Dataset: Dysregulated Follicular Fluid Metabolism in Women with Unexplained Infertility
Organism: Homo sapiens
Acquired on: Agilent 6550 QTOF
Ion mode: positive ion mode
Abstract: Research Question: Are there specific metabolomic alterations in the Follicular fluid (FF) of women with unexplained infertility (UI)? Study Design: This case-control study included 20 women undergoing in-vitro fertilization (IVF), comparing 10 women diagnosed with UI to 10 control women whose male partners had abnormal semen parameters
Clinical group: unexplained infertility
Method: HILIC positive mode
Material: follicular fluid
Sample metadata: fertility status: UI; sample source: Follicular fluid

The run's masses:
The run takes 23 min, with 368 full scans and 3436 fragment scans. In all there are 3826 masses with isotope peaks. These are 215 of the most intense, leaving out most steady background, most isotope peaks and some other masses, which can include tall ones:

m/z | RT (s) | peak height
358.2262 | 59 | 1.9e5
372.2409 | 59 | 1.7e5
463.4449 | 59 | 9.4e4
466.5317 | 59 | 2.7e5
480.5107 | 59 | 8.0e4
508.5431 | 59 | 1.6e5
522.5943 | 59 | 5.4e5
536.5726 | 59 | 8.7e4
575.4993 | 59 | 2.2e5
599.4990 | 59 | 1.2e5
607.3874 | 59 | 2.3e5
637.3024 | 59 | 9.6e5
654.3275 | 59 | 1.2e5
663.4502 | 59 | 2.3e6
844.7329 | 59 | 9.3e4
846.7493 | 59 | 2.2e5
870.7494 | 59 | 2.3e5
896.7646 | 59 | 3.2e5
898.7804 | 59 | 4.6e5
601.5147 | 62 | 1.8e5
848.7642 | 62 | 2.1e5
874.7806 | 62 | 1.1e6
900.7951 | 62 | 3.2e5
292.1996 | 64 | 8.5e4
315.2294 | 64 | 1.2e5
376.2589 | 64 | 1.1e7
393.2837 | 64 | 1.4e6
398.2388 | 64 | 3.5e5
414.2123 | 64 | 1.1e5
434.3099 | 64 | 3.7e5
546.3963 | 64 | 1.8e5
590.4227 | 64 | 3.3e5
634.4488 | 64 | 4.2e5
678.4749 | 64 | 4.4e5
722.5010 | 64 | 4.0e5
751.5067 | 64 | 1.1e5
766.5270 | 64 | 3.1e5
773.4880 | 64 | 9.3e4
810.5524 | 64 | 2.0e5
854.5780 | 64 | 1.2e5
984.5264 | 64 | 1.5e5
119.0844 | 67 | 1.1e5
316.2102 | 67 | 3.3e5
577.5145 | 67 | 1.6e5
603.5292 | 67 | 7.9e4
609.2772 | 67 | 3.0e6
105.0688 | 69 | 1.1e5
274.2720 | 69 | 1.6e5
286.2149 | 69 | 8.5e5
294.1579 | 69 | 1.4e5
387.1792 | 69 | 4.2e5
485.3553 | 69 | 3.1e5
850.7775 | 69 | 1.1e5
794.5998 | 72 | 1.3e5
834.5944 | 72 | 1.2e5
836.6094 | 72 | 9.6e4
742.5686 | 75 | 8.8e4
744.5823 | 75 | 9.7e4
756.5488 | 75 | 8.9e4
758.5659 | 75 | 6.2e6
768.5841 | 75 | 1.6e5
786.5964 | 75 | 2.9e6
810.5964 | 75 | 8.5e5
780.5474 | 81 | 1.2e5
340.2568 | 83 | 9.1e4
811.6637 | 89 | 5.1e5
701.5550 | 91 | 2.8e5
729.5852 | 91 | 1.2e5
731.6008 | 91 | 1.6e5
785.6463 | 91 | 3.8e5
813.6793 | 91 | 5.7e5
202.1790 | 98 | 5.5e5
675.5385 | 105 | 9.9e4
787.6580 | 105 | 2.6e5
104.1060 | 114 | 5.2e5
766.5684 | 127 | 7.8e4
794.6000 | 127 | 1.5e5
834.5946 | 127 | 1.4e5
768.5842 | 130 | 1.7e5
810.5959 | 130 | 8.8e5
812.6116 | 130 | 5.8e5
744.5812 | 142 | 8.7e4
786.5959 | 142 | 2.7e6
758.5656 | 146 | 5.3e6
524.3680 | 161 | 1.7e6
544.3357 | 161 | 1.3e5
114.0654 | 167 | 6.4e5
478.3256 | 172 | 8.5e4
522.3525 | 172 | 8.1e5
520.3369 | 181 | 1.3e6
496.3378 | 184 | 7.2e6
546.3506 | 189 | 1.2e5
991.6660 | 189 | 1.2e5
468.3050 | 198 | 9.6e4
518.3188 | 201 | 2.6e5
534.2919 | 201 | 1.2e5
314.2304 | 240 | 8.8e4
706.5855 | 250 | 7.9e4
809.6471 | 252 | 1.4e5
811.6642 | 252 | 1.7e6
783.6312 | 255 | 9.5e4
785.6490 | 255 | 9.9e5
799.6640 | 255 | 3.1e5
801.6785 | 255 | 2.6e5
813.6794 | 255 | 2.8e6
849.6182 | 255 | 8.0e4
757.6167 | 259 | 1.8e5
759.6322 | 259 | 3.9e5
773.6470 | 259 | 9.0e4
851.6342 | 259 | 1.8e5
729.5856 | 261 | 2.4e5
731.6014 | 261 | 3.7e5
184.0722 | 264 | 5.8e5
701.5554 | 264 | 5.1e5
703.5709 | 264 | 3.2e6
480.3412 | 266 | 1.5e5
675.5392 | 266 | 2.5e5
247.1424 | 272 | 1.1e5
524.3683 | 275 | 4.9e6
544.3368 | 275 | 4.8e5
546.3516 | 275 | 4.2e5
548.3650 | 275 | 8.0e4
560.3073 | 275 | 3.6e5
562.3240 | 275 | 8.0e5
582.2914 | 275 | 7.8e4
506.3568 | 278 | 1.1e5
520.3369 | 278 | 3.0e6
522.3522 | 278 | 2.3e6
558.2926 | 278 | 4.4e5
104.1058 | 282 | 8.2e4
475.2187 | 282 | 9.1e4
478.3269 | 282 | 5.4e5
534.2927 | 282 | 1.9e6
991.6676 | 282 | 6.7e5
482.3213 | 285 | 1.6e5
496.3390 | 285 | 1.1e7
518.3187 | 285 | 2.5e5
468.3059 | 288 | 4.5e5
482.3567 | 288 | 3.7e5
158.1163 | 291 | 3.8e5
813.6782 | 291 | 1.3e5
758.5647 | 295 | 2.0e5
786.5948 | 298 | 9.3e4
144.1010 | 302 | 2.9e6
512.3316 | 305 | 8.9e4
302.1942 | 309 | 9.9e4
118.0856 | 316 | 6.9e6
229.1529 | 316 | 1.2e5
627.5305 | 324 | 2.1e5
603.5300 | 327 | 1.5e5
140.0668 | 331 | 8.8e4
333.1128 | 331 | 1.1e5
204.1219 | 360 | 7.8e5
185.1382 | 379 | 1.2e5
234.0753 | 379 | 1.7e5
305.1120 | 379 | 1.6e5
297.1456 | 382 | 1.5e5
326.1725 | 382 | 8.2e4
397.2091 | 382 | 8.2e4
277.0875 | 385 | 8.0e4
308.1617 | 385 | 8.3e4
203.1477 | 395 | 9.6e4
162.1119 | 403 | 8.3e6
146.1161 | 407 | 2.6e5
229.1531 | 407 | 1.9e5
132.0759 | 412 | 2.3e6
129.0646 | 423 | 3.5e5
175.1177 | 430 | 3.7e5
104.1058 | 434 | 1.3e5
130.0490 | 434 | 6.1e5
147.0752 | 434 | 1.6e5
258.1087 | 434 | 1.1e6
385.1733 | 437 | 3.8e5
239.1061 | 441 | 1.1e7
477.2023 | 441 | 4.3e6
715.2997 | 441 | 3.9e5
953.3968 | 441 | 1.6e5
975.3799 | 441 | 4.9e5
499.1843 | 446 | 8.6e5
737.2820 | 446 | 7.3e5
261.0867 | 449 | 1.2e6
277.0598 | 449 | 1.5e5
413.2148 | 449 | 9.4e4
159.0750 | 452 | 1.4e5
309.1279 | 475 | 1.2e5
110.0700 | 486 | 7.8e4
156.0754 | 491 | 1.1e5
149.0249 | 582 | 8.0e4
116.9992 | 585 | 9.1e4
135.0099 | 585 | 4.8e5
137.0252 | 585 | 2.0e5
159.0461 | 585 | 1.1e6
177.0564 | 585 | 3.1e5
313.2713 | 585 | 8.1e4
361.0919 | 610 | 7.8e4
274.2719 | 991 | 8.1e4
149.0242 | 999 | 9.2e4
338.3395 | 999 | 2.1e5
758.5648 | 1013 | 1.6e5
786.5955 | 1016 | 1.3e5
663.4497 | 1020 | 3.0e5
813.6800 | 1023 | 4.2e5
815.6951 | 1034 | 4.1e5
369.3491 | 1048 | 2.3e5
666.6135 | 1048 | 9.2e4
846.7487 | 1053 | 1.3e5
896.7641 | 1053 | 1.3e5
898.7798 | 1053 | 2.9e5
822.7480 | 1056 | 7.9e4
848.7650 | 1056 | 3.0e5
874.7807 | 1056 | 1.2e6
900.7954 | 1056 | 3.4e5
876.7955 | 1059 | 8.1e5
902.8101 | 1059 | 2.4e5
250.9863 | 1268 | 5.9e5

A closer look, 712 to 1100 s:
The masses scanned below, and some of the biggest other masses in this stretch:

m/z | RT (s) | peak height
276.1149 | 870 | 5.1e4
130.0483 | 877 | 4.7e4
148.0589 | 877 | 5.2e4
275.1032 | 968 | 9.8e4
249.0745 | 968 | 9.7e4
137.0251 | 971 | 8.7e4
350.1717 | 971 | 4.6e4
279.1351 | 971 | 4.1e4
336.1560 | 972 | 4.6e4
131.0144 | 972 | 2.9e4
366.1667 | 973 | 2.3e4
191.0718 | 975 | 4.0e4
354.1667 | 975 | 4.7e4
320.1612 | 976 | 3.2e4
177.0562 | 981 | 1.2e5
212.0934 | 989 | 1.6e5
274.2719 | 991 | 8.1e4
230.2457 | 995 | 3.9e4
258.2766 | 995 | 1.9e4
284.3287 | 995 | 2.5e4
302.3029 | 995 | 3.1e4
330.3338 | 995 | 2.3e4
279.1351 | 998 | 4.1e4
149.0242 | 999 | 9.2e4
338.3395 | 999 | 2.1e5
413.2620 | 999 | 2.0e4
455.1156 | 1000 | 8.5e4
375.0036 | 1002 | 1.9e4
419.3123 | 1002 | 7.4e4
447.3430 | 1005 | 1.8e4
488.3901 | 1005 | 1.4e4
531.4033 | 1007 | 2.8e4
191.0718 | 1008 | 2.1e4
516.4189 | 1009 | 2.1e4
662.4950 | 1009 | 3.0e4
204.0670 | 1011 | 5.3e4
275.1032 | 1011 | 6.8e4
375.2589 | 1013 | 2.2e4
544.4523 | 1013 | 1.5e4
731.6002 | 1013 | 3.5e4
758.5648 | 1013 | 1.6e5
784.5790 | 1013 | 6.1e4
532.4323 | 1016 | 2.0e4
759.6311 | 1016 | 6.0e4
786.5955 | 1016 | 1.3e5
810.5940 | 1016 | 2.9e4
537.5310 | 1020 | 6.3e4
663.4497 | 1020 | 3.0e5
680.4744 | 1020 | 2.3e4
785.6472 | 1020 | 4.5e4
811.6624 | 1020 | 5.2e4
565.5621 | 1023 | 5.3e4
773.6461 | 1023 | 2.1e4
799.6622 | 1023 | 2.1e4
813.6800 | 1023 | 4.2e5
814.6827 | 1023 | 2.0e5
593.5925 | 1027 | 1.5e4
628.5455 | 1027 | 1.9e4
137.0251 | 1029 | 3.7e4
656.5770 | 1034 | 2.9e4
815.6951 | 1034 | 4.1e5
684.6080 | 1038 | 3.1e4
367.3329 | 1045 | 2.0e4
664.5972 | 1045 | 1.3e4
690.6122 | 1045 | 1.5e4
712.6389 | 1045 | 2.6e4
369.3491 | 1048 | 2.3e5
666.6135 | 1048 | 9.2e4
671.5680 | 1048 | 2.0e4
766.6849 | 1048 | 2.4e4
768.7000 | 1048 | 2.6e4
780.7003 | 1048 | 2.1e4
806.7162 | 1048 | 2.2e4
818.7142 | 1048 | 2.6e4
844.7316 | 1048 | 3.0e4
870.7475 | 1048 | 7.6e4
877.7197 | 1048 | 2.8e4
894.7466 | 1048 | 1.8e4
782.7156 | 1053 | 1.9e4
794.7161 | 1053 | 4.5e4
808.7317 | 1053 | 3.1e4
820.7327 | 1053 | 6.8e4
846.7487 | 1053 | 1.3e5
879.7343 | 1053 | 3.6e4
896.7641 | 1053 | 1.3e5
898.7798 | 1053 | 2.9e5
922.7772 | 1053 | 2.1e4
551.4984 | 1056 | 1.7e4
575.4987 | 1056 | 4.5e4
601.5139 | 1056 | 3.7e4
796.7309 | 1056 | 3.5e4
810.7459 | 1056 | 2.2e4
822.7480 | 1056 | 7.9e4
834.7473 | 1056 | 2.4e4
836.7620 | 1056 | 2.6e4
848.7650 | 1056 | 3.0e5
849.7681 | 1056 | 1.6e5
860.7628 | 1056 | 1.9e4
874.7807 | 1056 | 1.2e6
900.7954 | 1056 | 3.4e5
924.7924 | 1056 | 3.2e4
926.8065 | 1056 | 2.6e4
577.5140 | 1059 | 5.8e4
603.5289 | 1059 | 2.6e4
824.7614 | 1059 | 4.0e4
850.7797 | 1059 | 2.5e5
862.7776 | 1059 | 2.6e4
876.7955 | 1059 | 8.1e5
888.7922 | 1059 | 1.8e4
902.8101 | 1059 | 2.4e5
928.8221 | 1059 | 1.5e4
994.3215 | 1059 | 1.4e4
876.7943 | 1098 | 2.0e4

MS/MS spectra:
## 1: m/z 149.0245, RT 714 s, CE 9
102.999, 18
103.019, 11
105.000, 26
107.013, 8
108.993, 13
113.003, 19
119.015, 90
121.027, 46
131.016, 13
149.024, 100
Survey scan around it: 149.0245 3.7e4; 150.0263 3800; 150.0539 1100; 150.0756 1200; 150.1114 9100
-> Mass differences fit CH2O to 119.015, 2 H2O to 113.003, CH2O2 to 103.019. No confident formula. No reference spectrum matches.

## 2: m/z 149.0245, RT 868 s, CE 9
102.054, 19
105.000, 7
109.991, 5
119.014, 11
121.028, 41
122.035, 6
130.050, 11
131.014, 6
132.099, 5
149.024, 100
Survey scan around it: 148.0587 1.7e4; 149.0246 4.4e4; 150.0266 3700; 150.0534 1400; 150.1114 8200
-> Mass differences fit H2O to 131.014, CH2O to 119.014. Fragments with one fitting formula: 102.054 C4H8NO2+. No confident formula. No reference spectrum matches.

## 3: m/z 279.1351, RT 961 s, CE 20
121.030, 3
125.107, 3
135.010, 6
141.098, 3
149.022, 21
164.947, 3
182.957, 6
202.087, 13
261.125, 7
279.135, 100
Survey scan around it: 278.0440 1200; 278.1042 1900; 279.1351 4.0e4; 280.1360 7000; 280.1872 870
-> Mass differences fit H2O to 261.125. No confident formula. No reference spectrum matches.

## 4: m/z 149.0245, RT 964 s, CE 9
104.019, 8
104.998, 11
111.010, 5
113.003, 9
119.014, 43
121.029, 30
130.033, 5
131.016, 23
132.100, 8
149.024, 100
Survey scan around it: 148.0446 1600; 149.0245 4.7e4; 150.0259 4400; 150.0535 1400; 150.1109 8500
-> Mass differences fit CO to 121.029, CH2O to 119.014, 2 H2O to 113.003. No confident formula. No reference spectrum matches.

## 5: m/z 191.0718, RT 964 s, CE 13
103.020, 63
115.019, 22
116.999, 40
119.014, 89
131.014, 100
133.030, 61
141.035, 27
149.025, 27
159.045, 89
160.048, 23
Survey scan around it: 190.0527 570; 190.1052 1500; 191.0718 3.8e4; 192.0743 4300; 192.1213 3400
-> Mass differences fit CH4O to 159.045, C3H6 to 149.025. No confident formula. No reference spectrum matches.

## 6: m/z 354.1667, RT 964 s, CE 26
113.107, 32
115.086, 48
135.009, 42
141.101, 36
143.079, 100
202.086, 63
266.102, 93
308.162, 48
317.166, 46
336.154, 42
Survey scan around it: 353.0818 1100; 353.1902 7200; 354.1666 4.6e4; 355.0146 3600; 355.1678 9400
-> Mass differences fit CH2O2 to 308.162. Fragments with one fitting formula: 141.101 C7H13N2O+, 115.086 C5H11N2O+. No confident formula. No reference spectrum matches.

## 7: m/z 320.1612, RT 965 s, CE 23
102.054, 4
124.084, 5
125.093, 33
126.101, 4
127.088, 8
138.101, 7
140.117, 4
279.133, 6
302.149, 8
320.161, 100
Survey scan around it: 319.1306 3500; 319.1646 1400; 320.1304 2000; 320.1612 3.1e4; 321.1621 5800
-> Mass differences fit H2O to 302.149. Fragments with one fitting formula: 140.117 C7H14N3+, 126.101 C6H12N3+, 102.054 C4H8NO2+. No confident formula. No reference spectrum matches.

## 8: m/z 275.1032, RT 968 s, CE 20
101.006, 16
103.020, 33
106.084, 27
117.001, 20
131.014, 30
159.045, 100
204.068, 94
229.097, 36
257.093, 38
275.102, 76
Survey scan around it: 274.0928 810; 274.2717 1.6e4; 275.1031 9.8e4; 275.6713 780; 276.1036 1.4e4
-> Mass differences fit H2O to 257.093, CH2O2 to 229.097. No confident formula. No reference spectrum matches.

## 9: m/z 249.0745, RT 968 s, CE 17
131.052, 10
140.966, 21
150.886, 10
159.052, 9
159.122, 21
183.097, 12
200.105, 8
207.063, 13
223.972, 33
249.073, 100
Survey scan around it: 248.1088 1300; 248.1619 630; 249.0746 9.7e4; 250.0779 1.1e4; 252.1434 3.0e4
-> Mass differences fit C2H2O to 207.063. No confident formula. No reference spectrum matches.

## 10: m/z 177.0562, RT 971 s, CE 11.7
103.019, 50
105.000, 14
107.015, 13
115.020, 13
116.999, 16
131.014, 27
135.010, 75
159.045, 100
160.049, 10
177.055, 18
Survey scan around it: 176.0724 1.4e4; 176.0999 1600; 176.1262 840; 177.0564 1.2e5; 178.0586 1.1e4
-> Reads as aluminium adduct ion (AlC5H12NO4+).

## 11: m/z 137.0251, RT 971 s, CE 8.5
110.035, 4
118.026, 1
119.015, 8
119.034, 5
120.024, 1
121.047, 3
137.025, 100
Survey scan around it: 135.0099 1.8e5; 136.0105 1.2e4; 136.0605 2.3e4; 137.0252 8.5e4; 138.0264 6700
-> Mass differences fit H2O to 119.015. No confident formula. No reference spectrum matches.

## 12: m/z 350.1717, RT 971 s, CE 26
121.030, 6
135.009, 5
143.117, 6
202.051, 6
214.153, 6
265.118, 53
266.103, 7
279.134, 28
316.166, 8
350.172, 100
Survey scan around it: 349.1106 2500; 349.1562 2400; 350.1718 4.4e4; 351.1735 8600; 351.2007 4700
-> Tentative formulas, best first: C14H28N3O5S+ 0.12. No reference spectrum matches.

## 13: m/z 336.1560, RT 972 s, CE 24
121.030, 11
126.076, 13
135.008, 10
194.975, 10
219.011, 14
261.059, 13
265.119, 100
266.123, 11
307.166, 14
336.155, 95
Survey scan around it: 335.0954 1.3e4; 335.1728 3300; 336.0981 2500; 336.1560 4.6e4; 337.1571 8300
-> Tentative formulas, best first: C13H26N3O5S+ 0.27. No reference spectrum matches.

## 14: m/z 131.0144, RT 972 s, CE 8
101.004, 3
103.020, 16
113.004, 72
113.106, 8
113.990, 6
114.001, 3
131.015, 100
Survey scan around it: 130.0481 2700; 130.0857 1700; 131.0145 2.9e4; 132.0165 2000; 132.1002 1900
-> Ion formula probably C5H7O2S+.
Annotated peaks:
- 131.015: precursor
- 113.004: C5H5OS+ loss of H2O
- 103.020: C4H7OS+ loss of CO
- 101.004: C4H5OS+ loss of CH2O

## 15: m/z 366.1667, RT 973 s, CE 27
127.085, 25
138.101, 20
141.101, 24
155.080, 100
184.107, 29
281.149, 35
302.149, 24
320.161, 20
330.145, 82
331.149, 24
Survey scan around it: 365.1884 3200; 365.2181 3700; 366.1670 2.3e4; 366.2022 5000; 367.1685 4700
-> Mass differences fit 2 H2O to 330.145, CH2O2 to 320.161, CH2O2 + H2O to 302.149. Fragments with one fitting formula: 155.080 C7H11N2O2+, 141.101 C7H13N2O+, 127.085 C6H11N2O+. No confident formula. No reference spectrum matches.

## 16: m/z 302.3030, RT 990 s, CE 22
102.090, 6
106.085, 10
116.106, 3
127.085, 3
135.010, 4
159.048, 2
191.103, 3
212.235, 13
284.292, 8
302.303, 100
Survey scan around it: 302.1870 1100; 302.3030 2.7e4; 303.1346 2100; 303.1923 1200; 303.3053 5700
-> Composition C18H40NO2+; not identified further.
Annotated peaks:
- 302.303: precursor
- 284.292: C18H38NO+ loss of H2O
- 212.235: C14H30N+ loss of C4H10O2
- 116.106: C6H14NO+ loss of C12H26O
- 106.085: C4H12NO2+ loss of C14H28
- 102.090: C5H12NO+

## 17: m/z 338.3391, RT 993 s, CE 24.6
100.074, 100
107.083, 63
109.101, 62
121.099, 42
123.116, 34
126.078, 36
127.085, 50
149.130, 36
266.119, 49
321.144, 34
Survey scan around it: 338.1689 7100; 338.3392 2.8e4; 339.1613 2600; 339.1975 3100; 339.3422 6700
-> Ion formula probably C22H44NO+. Some main peaks are unassigned, so the spectrum may be mixed.

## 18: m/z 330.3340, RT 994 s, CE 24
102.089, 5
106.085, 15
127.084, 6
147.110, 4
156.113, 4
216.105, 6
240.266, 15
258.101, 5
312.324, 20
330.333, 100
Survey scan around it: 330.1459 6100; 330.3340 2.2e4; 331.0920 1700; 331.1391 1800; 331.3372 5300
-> Ion formula probably C20H44NO2+.

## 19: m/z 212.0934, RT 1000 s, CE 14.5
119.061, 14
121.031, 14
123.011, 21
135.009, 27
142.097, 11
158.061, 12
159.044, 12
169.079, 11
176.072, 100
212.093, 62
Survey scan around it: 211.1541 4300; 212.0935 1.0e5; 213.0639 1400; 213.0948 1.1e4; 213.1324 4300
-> Ion formula probably C7H18NO4S+.
Annotated peaks:
- 212.093: precursor
- 176.072: C7H14NO2S+ loss of 2 H2O
- 135.009: C4H7O3S+
- 121.031: C4H9O2S+ loss of C3H9NO2

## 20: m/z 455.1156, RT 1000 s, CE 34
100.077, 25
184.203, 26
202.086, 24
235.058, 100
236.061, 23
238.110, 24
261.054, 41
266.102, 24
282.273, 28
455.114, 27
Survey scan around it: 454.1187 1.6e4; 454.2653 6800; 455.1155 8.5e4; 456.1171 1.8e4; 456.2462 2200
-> No confident formula. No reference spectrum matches.

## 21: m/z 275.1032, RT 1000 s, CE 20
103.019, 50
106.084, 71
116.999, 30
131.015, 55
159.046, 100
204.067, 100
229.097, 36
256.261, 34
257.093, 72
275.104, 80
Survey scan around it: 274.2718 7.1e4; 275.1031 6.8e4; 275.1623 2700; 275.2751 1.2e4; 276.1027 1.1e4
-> Mass differences fit H2O to 257.093, CH2O2 to 229.097. Tentative formulas, best first: C11H19N2O4S+ 0.29. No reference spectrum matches.

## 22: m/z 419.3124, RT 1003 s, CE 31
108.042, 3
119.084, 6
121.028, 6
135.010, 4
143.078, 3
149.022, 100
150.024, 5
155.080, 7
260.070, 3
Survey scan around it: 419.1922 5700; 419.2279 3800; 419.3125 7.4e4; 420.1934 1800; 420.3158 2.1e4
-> Ion formula probably C26H43O4+. A better scan would help confirm this.
Annotated peaks:
- 149.022: C8H5O3+
- 119.084: C9H11+

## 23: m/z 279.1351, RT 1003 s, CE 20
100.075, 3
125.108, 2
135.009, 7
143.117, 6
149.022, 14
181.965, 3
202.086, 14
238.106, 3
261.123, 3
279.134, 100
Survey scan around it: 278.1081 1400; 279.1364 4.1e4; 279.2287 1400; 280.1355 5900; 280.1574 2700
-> Mass differences fit H2O to 261.123. Fragments with one fitting formula: 143.117 C7H15N2O+, 100.075 C5H10NO+. No confident formula. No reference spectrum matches.

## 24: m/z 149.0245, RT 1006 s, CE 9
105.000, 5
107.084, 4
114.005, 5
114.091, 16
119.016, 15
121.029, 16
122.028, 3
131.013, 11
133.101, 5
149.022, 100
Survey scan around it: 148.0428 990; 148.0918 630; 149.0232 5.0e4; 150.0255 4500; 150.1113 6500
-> Mass differences fit H2O to 131.013, CO to 121.029. No confident formula. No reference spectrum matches.

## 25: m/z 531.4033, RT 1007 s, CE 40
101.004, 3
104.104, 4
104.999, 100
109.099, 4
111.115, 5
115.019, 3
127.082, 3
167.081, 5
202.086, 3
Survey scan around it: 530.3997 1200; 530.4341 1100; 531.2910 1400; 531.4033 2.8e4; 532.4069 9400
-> Ion formula probably C30H59O5S+. Likely class: Carboxylic acids and derivatives.
Structure candidates for C30H58O5S [M+H]+, most likely first:
- Didodecyl 3,3'-sulphinylbispropionate, CCCCCCCCCCCCOC(=O)CC[S+]([O-])CCC(=O)OCCCCCCCCCCCC, p=38%
- none of these, p=62%
Annotated peaks:
- 111.115: C8H15+
- 104.999: C3H5O2S+

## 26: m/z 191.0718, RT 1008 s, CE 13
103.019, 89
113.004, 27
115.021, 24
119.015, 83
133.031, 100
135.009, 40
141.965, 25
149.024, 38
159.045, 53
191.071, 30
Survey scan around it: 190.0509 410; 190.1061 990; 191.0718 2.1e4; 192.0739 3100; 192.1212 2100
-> Mass differences fit CH4O to 159.045, C3H6 to 149.024, C4H8 to 135.009. No confident formula. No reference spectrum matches.

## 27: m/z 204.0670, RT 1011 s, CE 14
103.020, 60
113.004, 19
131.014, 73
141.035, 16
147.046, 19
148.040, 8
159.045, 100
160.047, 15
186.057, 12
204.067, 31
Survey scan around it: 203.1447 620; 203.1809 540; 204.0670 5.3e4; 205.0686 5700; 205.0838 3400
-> Mass differences fit H2O to 186.057, CH3NO to 159.045, C3H9NO2 to 113.004. Tentative formulas, best first: C8H14NO3S+ 0.92. Under C8H14NO3S+: fragments: 186.057 C8H12NO2S+, 159.045 C7H11O2S+, 148.040 C5H10NO2S+, 147.046 C6H11O2S+, 141.035 C7H9OS+, 131.014 C5H7O2S+, 113.004 C5H5OS+, 103.020 C4H7OS+. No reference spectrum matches.

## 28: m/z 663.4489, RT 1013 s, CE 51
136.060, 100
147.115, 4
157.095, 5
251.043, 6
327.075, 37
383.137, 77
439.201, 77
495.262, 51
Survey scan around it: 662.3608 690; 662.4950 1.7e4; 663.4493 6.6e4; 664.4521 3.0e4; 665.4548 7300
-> Composition C42H64O4P+; not identified further. A better scan would help confirm this.

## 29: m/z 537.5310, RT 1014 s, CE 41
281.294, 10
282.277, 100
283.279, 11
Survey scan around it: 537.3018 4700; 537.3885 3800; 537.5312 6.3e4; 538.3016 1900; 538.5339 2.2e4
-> Tentatively N-[2-(hexadecanoylamino)ethyl]hexadecanamide, CCCCCCCCCCCCCCCC(=O)NCCNC(=O)CCCCCCCCCCCCCCC or a related isomer (C34H68N2O2, [M+H]+). Likely class: Fatty Acyls.
Annotated peaks:
- 282.277: C18H36NO+

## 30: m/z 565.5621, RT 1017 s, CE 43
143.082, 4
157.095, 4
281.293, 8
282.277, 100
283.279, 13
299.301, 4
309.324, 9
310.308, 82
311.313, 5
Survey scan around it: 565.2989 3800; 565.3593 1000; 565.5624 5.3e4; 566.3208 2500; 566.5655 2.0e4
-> [M+H]+ of C36H72N2O2; probably N-[2-(hexadecanoylamino)ethyl]octadecanamide, CCCCCCCCCCCCCCCCCC(=O)NCCNC(=O)CCCCCCCCCCCCCCC or a near isomer.
Annotated peaks:
- 310.308: C20H40NO+
- 309.324: C20H41N2+
- 282.277: C18H36NO+
- 281.293: C18H37N2+

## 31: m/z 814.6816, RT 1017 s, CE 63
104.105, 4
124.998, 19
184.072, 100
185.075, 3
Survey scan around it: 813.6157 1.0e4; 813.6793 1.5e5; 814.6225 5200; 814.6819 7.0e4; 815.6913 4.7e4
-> [M+H]+ of SM 42:2;O2, C47H93N2O6P. The selected precursor is its M+1 isotope peak.

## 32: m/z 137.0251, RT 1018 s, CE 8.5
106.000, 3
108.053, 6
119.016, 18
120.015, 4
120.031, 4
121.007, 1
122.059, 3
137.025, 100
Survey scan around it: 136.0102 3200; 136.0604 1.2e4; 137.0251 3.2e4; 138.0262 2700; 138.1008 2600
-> Mass differences fit H2O to 119.016. No confident formula. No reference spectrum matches.

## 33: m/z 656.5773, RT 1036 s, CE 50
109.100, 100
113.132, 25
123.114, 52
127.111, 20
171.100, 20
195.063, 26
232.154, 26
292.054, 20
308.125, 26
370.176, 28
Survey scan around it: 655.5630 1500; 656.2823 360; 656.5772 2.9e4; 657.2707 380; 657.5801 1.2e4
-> Ion formula probably C39H78NO6+.

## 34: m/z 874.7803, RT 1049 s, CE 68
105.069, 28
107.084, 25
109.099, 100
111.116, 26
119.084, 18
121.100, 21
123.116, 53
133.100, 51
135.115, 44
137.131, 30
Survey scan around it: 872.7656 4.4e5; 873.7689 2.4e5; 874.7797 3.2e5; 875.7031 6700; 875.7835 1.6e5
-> C55H104NO6+; most likely C55H100O6 as [M+NH4]+. No structure assigned. Likely class: Glycerolipids.
Annotated peaks:
- 137.131: C10H17+
- 135.115: C10H15+
- 133.100: C10H13+
- 123.116: C9H15+
- 121.100: C9H13+
- 119.084: C9H11+
- 111.116: C8H15+
- 109.099: C8H13+
- 107.084: C8H11+
- 105.069: C8H9+

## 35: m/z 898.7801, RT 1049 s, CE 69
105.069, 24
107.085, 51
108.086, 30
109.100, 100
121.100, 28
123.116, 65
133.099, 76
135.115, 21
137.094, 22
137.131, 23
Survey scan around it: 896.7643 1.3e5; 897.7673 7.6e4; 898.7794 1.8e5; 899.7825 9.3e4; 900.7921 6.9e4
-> C57H104NO6+; most likely C57H100O6 as [M+NH4]+. No structure assigned. Likely class: Glycerolipids.
Annotated peaks:
- 137.131: C10H17+
- 135.115: C10H15+
- 123.116: C9H15+
- 121.100: C9H13+
- 109.100: C8H13+
- 107.085: C8H11+
- 105.069: C8H9+

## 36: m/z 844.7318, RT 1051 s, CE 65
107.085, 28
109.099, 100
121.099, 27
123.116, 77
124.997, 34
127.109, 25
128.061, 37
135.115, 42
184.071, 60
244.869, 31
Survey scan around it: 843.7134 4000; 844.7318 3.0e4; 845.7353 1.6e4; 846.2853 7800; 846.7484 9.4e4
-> Fragments with one fitting formula: 135.115 C10H15+, 123.116 C9H15+. No confident formula. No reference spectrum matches.

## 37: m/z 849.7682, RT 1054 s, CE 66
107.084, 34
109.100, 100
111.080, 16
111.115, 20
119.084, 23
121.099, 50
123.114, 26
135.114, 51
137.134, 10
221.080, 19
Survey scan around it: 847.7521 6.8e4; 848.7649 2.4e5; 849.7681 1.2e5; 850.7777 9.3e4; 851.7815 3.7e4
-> Ion formula probably C53H102NO6+.

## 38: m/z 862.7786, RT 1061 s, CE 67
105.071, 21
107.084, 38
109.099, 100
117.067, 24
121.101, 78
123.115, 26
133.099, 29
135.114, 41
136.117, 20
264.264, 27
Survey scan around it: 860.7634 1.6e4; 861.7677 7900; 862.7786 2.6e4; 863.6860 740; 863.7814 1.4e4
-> Fragments with one fitting formula: 121.101 C9H13+, 107.084 C8H11+. No confident formula. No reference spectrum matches.

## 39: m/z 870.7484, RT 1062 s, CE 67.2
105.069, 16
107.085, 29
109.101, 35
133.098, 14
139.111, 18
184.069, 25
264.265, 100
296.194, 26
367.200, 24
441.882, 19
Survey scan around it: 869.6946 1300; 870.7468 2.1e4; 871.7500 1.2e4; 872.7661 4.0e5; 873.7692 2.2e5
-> Ion formula probably C53H101NNaO6+. This ion alone may not settle the call.
Annotated peaks:
- 264.265: C16H35NNa+
- 139.111: C9H15O+
- 109.101: C8H13+
- 107.085: C8H11+
- 105.069: C8H9+

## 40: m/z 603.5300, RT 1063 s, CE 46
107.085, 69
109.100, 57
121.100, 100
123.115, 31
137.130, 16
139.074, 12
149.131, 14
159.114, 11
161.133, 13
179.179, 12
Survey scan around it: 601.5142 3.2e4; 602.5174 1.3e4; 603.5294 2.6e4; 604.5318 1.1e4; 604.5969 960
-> Ion formula probably C39H71O4+.
Annotated peaks:
- 149.131: C11H17+
- 139.074: C8H11O2+
- 137.130: C10H17+
- 123.115: C9H15+
- 121.100: C9H13+
- 109.100: C8H13+
- 107.085: C8H11+

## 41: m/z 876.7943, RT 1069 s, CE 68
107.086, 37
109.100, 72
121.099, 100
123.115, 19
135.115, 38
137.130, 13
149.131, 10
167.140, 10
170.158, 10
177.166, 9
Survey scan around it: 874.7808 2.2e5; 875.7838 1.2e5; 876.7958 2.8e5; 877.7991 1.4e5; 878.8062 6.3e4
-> Ion formula probably C55H106NO6+.
Annotated peaks:
- 149.131: C11H17+
- 137.130: C10H17+
- 135.115: C10H15+
- 123.115: C9H15+
- 121.099: C9H13+
- 109.100: C8H13+

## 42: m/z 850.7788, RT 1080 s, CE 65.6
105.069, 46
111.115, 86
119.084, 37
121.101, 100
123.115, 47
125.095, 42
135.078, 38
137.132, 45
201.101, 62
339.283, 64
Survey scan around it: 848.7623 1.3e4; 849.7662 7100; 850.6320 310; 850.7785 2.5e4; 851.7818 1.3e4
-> Ion formula probably C53H104NO6+.
Annotated peaks:
- 137.132: C10H17+
- 135.078: C9H11O+
- 125.095: C8H13O+
- 123.115: C9H15+
- 121.101: C9H13+
- 119.084: C9H11+
- 111.115: C8H15+
- 105.069: C8H9+

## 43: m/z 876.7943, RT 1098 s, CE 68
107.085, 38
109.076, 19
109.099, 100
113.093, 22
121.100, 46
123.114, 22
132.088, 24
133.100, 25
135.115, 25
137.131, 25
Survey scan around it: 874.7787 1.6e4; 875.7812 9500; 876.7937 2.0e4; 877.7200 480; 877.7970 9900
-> Fragments with one fitting formula: 137.131 C10H17+, 135.115 C10H15+, 133.100 C10H13+, 121.100 C9H13+. No confident formula. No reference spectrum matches.

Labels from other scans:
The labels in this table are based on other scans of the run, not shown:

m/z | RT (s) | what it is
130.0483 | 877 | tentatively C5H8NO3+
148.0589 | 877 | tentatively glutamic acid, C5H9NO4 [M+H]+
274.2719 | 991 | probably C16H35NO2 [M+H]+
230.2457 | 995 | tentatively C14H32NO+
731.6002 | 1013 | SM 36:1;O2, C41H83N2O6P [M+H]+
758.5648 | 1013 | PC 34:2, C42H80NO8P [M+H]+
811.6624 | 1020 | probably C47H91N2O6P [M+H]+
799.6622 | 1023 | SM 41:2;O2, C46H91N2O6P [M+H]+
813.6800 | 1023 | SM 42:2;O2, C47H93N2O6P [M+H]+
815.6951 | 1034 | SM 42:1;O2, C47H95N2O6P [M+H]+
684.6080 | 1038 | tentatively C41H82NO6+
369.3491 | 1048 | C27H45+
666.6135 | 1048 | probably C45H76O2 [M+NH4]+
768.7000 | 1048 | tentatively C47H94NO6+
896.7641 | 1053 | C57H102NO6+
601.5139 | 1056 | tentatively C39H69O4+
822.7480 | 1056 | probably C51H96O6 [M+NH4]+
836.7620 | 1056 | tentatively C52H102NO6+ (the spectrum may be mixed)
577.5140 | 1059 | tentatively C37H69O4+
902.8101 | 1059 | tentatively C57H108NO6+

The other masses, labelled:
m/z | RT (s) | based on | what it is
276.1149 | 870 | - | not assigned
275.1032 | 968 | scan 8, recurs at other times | not assigned (perhaps background, or a peak's tail)
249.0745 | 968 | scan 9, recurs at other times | not assigned (perhaps background, or a peak's tail)
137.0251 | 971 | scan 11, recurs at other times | not assigned (perhaps background, or a peak's tail)
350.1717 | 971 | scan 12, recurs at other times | not assigned (perhaps background, or a peak's tail)
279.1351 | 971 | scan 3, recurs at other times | not assigned (perhaps background, or a peak's tail)
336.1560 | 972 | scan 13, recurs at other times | not assigned (perhaps background, or a peak's tail)
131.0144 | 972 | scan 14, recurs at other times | tentatively C5H7O2S+ (perhaps background, or a peak's tail)
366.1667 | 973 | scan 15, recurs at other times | not assigned (perhaps background, or a peak's tail)
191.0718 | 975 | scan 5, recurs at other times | not assigned (perhaps background, or a peak's tail)
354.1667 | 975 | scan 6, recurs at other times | not assigned (perhaps background, or a peak's tail)
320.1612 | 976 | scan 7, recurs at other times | not assigned (perhaps background, or a peak's tail)
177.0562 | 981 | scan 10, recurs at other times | probably an aluminium adduct ion (perhaps background, or a peak's tail)
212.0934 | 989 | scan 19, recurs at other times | tentatively C7H18NO4S+ (perhaps background, or a peak's tail)
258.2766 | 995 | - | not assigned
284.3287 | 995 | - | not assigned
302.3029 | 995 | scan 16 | C18H40NO2+
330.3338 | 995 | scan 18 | tentatively C20H44NO2+
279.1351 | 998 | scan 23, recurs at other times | not assigned (perhaps background, or a peak's tail)
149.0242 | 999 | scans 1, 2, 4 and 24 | not assigned
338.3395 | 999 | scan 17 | tentatively C22H44NO+ (the spectrum may be mixed)
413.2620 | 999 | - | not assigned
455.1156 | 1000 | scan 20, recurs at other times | not assigned (perhaps background, or a peak's tail)
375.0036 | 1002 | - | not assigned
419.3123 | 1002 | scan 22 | tentatively C26H43O4+
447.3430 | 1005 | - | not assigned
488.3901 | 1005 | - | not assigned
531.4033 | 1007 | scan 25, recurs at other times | tentatively C30H59O5S+ (perhaps background, or a peak's tail)
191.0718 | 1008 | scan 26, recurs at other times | not assigned (perhaps background, or a peak's tail)
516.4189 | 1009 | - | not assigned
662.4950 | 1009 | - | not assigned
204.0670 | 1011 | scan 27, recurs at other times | not assigned (perhaps background, or a peak's tail)
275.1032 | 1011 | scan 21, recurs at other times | not assigned (perhaps background, or a peak's tail)
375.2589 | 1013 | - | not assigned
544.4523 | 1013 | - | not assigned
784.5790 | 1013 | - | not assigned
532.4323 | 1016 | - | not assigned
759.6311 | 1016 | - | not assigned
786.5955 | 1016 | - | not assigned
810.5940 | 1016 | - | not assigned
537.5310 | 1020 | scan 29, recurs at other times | tentatively N-[2-(hexadecanoylamino)ethyl]hexadecanamide or an isomer, C34H68N2O2 [M+H]+, usually a lab contaminant (perhaps background, or a peak's tail)
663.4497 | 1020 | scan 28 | probably C42H64O4P+
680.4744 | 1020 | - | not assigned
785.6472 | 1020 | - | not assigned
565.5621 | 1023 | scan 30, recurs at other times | likely N-[2-(hexadecanoylamino)ethyl]octadecanamide or an isomer, C36H72N2O2 [M+H]+, usually a lab contaminant (perhaps background, or a peak's tail)
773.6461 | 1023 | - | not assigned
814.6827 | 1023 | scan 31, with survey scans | probably an isotope peak of 813.6800
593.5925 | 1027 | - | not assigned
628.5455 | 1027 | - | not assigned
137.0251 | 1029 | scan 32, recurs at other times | not assigned (perhaps background, or a peak's tail)
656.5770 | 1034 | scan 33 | tentatively C39H78NO6+
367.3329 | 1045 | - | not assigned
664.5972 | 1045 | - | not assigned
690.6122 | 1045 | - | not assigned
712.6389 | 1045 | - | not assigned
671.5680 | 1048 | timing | probably [M+Na]+ of the molecule that gives 666.6135 (C45H76O2)
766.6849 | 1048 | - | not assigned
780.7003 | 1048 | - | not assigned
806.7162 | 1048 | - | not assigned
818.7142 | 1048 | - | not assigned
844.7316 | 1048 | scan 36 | not assigned
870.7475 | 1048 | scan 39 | tentatively C53H101NNaO6+
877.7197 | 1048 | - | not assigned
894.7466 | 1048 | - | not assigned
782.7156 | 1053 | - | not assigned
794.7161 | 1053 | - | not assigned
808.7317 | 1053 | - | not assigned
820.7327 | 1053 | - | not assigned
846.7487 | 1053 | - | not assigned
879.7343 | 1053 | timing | probably [M+Na]+ of the molecule that gives 874.7807 (C55H100O6)
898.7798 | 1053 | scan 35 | probably C57H100O6 [M+NH4]+
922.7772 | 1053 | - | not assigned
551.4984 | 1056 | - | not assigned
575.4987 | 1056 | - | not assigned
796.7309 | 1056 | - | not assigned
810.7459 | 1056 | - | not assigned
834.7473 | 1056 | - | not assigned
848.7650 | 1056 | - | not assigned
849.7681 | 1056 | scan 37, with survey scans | probably an isotope peak of 848.7650
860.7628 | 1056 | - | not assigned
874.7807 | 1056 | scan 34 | probably C55H100O6 [M+NH4]+
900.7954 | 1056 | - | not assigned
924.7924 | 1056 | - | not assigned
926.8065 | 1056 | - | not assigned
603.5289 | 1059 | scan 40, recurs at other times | tentatively C39H71O4+ (perhaps background, or a peak's tail)
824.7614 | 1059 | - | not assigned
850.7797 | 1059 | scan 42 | tentatively C53H104NO6+
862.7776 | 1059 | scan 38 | not assigned
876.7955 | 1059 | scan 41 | tentatively C55H106NO6+
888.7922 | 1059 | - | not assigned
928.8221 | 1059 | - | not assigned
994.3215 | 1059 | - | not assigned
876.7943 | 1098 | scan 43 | not assigned

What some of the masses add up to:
- At 1048 s, 2 masses probably come from one molecule, C45H76O2: 666.6135 [M+NH4]+ and 671.5680 [M+Na]+.
- At 1056 s, 2 masses probably come from one molecule, C55H100O6: 874.7807 [M+NH4]+ and 879.7343 [M+Na]+.